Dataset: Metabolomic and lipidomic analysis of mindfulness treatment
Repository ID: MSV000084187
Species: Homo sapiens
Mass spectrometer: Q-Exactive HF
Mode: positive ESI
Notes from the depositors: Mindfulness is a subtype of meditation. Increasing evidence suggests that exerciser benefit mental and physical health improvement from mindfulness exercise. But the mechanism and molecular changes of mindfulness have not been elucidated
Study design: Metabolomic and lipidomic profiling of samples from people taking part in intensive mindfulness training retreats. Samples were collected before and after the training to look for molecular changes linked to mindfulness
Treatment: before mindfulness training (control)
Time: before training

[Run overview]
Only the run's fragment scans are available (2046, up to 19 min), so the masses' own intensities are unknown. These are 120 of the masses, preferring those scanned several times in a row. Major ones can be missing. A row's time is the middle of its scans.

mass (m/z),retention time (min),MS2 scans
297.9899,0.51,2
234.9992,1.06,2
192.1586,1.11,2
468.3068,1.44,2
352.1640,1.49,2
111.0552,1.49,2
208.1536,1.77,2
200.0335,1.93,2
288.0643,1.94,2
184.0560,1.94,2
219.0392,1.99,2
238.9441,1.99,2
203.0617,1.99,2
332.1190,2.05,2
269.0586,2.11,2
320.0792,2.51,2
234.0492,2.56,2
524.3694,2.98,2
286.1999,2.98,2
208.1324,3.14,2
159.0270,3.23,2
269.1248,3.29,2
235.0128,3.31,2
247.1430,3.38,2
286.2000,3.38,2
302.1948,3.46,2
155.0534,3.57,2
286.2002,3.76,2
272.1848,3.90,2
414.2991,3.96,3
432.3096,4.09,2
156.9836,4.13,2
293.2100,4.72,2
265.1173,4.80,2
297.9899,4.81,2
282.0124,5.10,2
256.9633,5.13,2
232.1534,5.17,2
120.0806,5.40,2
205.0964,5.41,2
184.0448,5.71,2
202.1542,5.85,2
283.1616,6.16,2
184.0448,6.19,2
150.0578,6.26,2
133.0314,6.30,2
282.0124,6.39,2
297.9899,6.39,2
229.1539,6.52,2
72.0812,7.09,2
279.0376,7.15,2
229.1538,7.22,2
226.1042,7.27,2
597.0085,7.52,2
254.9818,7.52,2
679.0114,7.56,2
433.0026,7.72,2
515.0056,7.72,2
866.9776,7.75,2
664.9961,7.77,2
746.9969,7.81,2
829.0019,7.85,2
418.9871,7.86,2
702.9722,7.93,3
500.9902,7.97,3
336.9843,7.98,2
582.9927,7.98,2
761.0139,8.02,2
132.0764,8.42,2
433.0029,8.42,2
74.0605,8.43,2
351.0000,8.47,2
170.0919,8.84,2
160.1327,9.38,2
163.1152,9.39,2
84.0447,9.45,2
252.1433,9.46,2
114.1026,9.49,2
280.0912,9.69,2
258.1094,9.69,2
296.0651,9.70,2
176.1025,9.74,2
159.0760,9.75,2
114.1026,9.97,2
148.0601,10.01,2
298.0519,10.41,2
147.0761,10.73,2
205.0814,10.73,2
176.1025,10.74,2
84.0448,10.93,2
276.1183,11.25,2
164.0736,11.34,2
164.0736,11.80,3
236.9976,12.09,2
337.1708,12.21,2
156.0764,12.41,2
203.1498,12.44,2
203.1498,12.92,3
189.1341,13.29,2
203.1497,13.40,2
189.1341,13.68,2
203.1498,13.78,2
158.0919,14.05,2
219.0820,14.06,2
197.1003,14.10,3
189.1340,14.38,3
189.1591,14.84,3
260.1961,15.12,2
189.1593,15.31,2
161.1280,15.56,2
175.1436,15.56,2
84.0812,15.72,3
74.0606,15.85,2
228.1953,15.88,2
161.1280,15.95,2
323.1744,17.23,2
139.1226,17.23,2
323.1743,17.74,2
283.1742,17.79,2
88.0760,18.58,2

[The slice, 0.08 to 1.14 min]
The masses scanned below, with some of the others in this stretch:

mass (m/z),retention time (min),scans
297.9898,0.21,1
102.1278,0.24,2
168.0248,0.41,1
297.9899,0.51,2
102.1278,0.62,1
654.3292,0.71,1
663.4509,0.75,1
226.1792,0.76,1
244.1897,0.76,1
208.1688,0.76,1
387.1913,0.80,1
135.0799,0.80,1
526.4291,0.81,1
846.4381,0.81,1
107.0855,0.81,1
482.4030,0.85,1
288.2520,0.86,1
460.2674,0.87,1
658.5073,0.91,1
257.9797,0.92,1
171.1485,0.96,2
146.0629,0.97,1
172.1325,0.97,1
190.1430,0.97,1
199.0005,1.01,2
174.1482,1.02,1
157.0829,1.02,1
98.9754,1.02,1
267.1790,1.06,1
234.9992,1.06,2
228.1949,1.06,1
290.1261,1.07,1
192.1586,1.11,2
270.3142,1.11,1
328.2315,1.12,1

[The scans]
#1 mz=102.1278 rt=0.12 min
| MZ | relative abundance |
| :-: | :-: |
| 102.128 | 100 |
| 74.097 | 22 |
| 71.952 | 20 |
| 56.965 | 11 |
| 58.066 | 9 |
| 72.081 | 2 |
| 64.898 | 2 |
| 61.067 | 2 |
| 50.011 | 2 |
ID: Likely Triethylamine, CCN(CC)CC (C6H15N, [M+H]+). Class: Organonitrogen compounds. A better scan would help confirm this.
Peak formulas, by exact mass: 102.128 C6H16N+ (precursor); 74.097 C4H12N+ (loss of C2H4); 72.081 C4H10N+ (loss of C2H6); 58.066 C3H8N+ (loss of C3H8)
Ranked candidates for C6H15N [M+H]+: Triethylamine, CCN(CC)CC 0.71; other 0.29

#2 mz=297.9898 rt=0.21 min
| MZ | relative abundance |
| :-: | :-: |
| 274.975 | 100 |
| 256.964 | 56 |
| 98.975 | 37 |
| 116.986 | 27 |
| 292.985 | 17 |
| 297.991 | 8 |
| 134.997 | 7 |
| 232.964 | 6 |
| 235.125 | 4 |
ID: Likely inorganic or metal-containing ion.

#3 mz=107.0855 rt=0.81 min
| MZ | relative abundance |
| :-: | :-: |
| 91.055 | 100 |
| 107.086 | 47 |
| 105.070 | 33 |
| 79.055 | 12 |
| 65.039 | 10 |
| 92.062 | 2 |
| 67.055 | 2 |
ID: The ion is C8H11+.
Peak formulas, by exact mass: 107.086 C8H11+ (precursor); 91.055 C7H7+ (loss of CH4); 79.055 C6H7+ (loss of C2H4); 65.039 C5H5+ (loss of C3H6)
Ranked candidates for C8H12O [M+H-H2O]+: 2,5-dimethylcyclohexa-2,4-dien-1-ol, CC1=CC=C(C)C(O)C1 0.07; 1,5-dimethylcyclohexa-2,4-dien-1-ol, CC1=CC=CC(C)(O)C1 0.06; 1,4-dimethylcyclohexa-2,4-dien-1-ol, CC1=CCC(C)(O)C=C1 0.05; other 0.82

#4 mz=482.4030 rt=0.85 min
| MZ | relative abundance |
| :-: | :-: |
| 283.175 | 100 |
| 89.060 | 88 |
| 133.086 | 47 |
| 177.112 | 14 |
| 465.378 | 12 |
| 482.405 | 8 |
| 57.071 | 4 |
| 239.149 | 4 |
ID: C25H56NO7+; most likely C25H52O7 as [M+NH4]+. No structure assigned. Class: Organooxygen compounds.
Peak formulas, by exact mass: 482.405 C25H56NO7+ (precursor); 465.378 C25H53O7+ (loss of NH3); 283.175 C12H27O7+; 57.071 C4H9+
Ranked candidates for C25H52O7 [M+NH4]+: CCCCCCCCCCCCCOCCOCCOCCOCCOCCOCCO 0.28; CCCCCCCCCCCC(C)OCCOCCOCCOCCOCCOCCO (in silico) 0.06; other 0.66

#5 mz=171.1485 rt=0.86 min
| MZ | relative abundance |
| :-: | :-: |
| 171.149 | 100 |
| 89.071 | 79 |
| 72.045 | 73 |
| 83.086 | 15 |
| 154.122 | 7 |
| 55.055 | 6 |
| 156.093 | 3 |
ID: C9H19N2O+; most likely C9H18N2O as [M+H]+. No structure assigned.
Peak formulas, by exact mass: 171.149 C9H19N2O+ (precursor); 154.122 C9H16NO+ (loss of NH3); 89.071 C3H9N2O+ (loss of C6H10); 83.086 C6H11+ (loss of C3H8N2O); 72.045 C3H6NO+ (loss of C6H13N); 55.055 C4H7+
Ranked candidates for C9H18N2O [M+H]+: 3-Cyclohexyl-1,1-dimethylurea, CN(C)C(=O)NC1CCCCC1 0.28; other 0.72

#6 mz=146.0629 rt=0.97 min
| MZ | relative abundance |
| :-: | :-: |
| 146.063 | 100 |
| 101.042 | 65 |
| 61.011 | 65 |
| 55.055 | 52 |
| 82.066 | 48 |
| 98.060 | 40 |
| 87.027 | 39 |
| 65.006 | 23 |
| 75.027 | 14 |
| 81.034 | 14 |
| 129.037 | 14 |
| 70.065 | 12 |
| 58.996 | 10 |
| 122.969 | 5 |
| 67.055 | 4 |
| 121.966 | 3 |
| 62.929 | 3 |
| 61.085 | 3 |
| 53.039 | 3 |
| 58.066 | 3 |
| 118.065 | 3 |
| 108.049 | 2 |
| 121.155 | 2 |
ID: The ion is C6H12NOS+. Class: Sulfoxides.
Peak formulas, by exact mass: 146.063 C6H12NOS+ (precursor); 129.037 C6H9OS+ (loss of NH3); 101.042 C5H9S+ (loss of CH3NO); 98.060 C5H8NO+ (loss of CH4S); 87.027 C4H7S+ (loss of C2H5NO); 82.066 C5H8N+ (loss of CH4OS); 81.034 C5H5O+; 75.027 C3H7S+ (loss of C3H5NO); 70.065 C4H8N+ (loss of C2H4OS); 67.055 C5H7+ (loss of CH5NOS); 65.006 CH5OS+ (loss of C5H7N); 61.011 C2H5S+ (loss of C4H7NO); 58.996 C2H3S+ (loss of C4H9NO); 58.066 C3H8N+ (loss of C3H4OS); 55.055 C4H7+ (loss of C2H5NOS); 53.039 C4H5+ (loss of C2H7NOS)

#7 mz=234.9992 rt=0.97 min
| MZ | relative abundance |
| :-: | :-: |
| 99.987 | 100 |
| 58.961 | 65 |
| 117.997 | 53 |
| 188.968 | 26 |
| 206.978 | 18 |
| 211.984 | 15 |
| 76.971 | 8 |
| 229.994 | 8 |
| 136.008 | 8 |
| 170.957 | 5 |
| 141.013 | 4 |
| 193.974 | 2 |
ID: Likely inorganic or metal-containing ion.

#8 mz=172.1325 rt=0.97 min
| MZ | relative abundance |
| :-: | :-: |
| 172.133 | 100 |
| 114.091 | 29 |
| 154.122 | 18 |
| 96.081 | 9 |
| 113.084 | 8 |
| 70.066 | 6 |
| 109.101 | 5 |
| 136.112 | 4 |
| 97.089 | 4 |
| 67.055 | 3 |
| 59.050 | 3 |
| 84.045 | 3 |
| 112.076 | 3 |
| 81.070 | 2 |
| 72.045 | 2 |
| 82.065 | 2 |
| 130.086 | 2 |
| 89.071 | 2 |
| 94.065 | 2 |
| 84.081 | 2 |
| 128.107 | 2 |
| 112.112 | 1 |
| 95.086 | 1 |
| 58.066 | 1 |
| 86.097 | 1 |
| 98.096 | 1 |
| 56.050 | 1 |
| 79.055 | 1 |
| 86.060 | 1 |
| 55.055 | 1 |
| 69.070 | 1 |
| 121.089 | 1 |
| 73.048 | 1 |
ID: The ion is C9H18NO2+.
Peak formulas, by exact mass: 172.133 C9H18NO2+ (precursor); 154.122 C9H16NO+ (loss of H2O); 136.112 C9H14N+ (loss of 2 H2O); 130.086 C6H12NO2+ (loss of C3H6); 128.107 C7H14NO+ (loss of C2H4O); 114.091 C6H12NO+ (loss of C3H6O); 112.112 C7H14N+ (loss of C2H4O2); 112.076 C6H10NO+ (loss of C3H8O); 109.101 C8H13+ (loss of CH5NO2); 98.096 C6H12N+ (loss of C3H6O2); 96.081 C6H10N+ (loss of C3H8O2); 95.086 C7H11+ (loss of C2H7NO2); 94.065 C6H8N+; 86.097 C5H12N+ (loss of C4H6O2); 84.081 C5H10N+ (loss of C4H8O2); 84.045 C4H6NO+ (loss of C5H12O); 82.065 C5H8N+ (loss of C4H10O2); 81.070 C6H9+ (loss of C3H9NO2); 72.045 C3H6NO+; 70.066 C4H8N+; 67.055 C5H7+; 59.050 C3H7O+; 58.066 C3H8N+

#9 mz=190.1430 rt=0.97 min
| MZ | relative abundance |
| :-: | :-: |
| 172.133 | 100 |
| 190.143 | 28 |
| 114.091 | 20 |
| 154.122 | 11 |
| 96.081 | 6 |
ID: C9H20NO3+; most likely C9H19NO3 as [M+H]+. No structure assigned.
Peak formulas, by exact mass: 190.143 C9H20NO3+ (precursor); 172.133 C9H18NO2+ (loss of H2O); 154.122 C9H16NO+ (loss of 2 H2O); 114.091 C6H12NO+ (loss of C3H8O2); 96.081 C6H10N+

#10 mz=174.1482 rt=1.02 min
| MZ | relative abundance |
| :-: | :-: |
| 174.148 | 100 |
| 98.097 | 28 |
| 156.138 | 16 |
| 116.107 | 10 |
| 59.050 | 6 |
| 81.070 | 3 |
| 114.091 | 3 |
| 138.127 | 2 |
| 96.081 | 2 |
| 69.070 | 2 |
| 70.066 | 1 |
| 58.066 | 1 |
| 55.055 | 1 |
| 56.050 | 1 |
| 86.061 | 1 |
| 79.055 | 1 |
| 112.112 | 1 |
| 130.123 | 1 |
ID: The ion is C9H20NO2+.
Peak formulas, by exact mass: 174.148 C9H20NO2+ (precursor); 156.138 C9H18NO+ (loss of H2O); 138.127 C9H16N+ (loss of 2 H2O); 116.107 C6H14NO+ (loss of C3H6O); 114.091 C6H12NO+ (loss of C3H8O); 98.097 C6H12N+ (loss of C3H8O2); 96.081 C6H10N+; 81.070 C6H9+; 70.066 C4H8N+; 69.070 C5H9+; 59.050 C3H7O+; 58.066 C3H8N+

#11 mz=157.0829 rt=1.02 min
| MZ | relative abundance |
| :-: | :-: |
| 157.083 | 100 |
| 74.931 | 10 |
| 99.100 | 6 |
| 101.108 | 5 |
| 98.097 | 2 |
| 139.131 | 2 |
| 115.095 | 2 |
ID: Unknown.

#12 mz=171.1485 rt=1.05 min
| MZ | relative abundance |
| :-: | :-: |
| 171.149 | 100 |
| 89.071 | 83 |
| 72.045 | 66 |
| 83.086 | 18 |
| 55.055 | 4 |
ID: C9H19N2O+; most likely C9H18N2O as [M+H]+. No structure assigned.
Peak formulas, by exact mass: 171.149 C9H19N2O+ (precursor); 89.071 C3H9N2O+ (loss of C6H10); 83.086 C6H11+ (loss of C3H8N2O); 72.045 C3H6NO+ (loss of C6H13N); 55.055 C4H7+
Ranked candidates for C9H18N2O [M+H]+: 3-Cyclohexyl-1,1-dimethylurea, CN(C)C(=O)NC1CCCCC1 0.28; other 0.72

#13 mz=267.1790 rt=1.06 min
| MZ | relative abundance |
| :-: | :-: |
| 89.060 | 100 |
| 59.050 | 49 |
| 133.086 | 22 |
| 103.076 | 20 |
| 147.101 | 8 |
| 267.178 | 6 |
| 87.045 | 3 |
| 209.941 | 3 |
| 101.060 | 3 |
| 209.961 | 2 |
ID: C12H27O6+; most likely C12H26O6 as [M+H]+. No structure assigned. Class: Organooxygen compounds.
Peak formulas, by exact mass: 267.178 C12H27O6+ (precursor); 147.101 C7H15O3+; 133.086 C6H13O3+; 103.076 C5H11O2+; 89.060 C4H9O2+; 59.050 C3H7O+
Ranked candidates for C12H26O6 [M+H]+: CC(O)COCCOCCOCCOCC(C)O 0.08; CC(CO)OCCOCCOCCOC(C)CO 0.05; OCCCOCCOCCOCCOCCCO 0.05; CC(CO)OCC(C)OCCOCCOCCO (in silico) 0.04; CC(O)COC(C)COCCOCCOCCO (in silico) 0.03; other 0.75

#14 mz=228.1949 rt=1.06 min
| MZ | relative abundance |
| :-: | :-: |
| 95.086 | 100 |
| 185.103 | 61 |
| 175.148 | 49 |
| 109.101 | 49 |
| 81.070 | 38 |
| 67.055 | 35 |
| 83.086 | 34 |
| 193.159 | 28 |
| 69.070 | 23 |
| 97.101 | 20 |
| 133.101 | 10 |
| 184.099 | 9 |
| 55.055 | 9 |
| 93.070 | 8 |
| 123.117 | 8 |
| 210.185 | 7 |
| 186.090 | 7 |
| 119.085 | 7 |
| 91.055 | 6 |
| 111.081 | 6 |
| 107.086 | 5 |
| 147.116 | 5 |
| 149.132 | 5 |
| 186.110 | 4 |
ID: The ion is C13H26NO2+.
Peak formulas, by exact mass: 210.185 C13H24NO+ (loss of H2O); 193.159 C13H21O+ (loss of H2O + NH3); 175.148 C13H19+ (loss of 2 H2O + NH3); 149.132 C11H17+; 147.116 C11H15+; 133.101 C10H13+; 123.117 C9H15+; 119.085 C9H11+; 111.081 C7H11O+; 109.101 C8H13+; 107.086 C8H11+; 97.101 C7H13+; 95.086 C7H11+; 93.070 C7H9+; 91.055 C7H7+; 83.086 C6H11+; 81.070 C6H9+; 69.070 C5H9+; 67.055 C5H7+; 55.055 C4H7+

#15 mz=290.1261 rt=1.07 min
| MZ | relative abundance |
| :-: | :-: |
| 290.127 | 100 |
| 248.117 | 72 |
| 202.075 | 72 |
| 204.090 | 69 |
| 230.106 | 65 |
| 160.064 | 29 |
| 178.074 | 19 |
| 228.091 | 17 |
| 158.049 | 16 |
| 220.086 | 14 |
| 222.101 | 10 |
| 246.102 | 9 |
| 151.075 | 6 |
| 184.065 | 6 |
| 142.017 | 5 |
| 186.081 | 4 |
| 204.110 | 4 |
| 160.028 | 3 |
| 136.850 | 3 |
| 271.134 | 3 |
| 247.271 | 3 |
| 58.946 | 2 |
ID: Neutral losses: C2H2O to 248.117, C2H4O2 to 230.106.

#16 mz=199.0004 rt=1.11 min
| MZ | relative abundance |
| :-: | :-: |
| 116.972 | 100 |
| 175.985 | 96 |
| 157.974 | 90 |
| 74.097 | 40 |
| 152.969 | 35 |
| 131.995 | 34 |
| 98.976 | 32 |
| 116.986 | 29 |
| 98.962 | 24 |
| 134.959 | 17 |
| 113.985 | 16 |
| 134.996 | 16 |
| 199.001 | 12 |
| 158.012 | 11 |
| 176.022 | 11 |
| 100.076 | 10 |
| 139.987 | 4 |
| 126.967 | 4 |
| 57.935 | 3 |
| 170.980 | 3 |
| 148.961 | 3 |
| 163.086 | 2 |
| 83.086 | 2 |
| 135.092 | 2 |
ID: Likely inorganic or metal-containing ion.

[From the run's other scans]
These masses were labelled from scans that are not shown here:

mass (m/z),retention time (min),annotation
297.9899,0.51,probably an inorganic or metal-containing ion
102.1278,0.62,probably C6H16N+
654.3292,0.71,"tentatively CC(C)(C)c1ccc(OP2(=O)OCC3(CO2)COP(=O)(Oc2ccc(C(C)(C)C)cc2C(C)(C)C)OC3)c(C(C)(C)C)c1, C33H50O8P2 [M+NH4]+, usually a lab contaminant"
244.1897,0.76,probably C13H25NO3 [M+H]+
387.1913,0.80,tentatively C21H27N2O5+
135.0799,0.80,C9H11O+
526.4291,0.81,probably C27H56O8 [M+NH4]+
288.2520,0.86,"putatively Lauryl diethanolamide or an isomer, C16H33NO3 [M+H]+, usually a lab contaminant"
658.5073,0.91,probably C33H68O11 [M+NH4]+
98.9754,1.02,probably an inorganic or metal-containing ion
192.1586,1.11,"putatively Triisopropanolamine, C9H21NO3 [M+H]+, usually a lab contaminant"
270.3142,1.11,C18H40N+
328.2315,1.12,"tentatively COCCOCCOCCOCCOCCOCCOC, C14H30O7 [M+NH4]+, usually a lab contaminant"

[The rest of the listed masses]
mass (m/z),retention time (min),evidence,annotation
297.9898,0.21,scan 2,probably an inorganic or metal-containing ion
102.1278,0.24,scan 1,"likely Triethylamine, C6H15N [M+H]+, usually a lab contaminant"
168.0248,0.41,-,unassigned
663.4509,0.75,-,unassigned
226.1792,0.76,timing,probably [M+H-H2O]+ of the molecule that gives 244.1897 (C13H25NO3)
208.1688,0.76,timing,probably [M+H-2H2O]+ of the molecule that gives 244.1897 (C13H25NO3)
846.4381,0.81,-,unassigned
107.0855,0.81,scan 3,C8H11+
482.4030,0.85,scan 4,probably C25H52O7 [M+NH4]+
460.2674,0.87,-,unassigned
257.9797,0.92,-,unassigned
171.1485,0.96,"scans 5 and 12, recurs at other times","probably C9H18N2O [M+H]+ (perhaps background, or a peak's tail)"
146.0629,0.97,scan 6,C6H12NOS+
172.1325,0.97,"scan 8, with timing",probably [M+H-H2O]+ of the molecule that gives 190.1430 (C9H19NO3)
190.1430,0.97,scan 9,probably C9H19NO3 [M+H]+
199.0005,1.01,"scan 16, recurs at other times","probably an inorganic or metal-containing ion (perhaps background, or a peak's tail)"
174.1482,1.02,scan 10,C9H20NO2+
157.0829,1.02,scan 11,unassigned
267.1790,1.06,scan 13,probably C12H26O6 [M+H]+
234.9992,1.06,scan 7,probably an inorganic or metal-containing ion
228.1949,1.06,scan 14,C13H26NO2+
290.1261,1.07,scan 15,unassigned

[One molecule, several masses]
- At 0.76 min, 3 masses probably come from one molecule, C13H25NO3: 244.1897 [M+H]+, 226.1792 [M+H-H2O]+ and 208.1688 [M+H-2H2O]+.
- At 0.97 min, 2 masses probably come from one molecule, C9H19NO3: 190.1430 [M+H]+ and 172.1325 [M+H-H2O]+.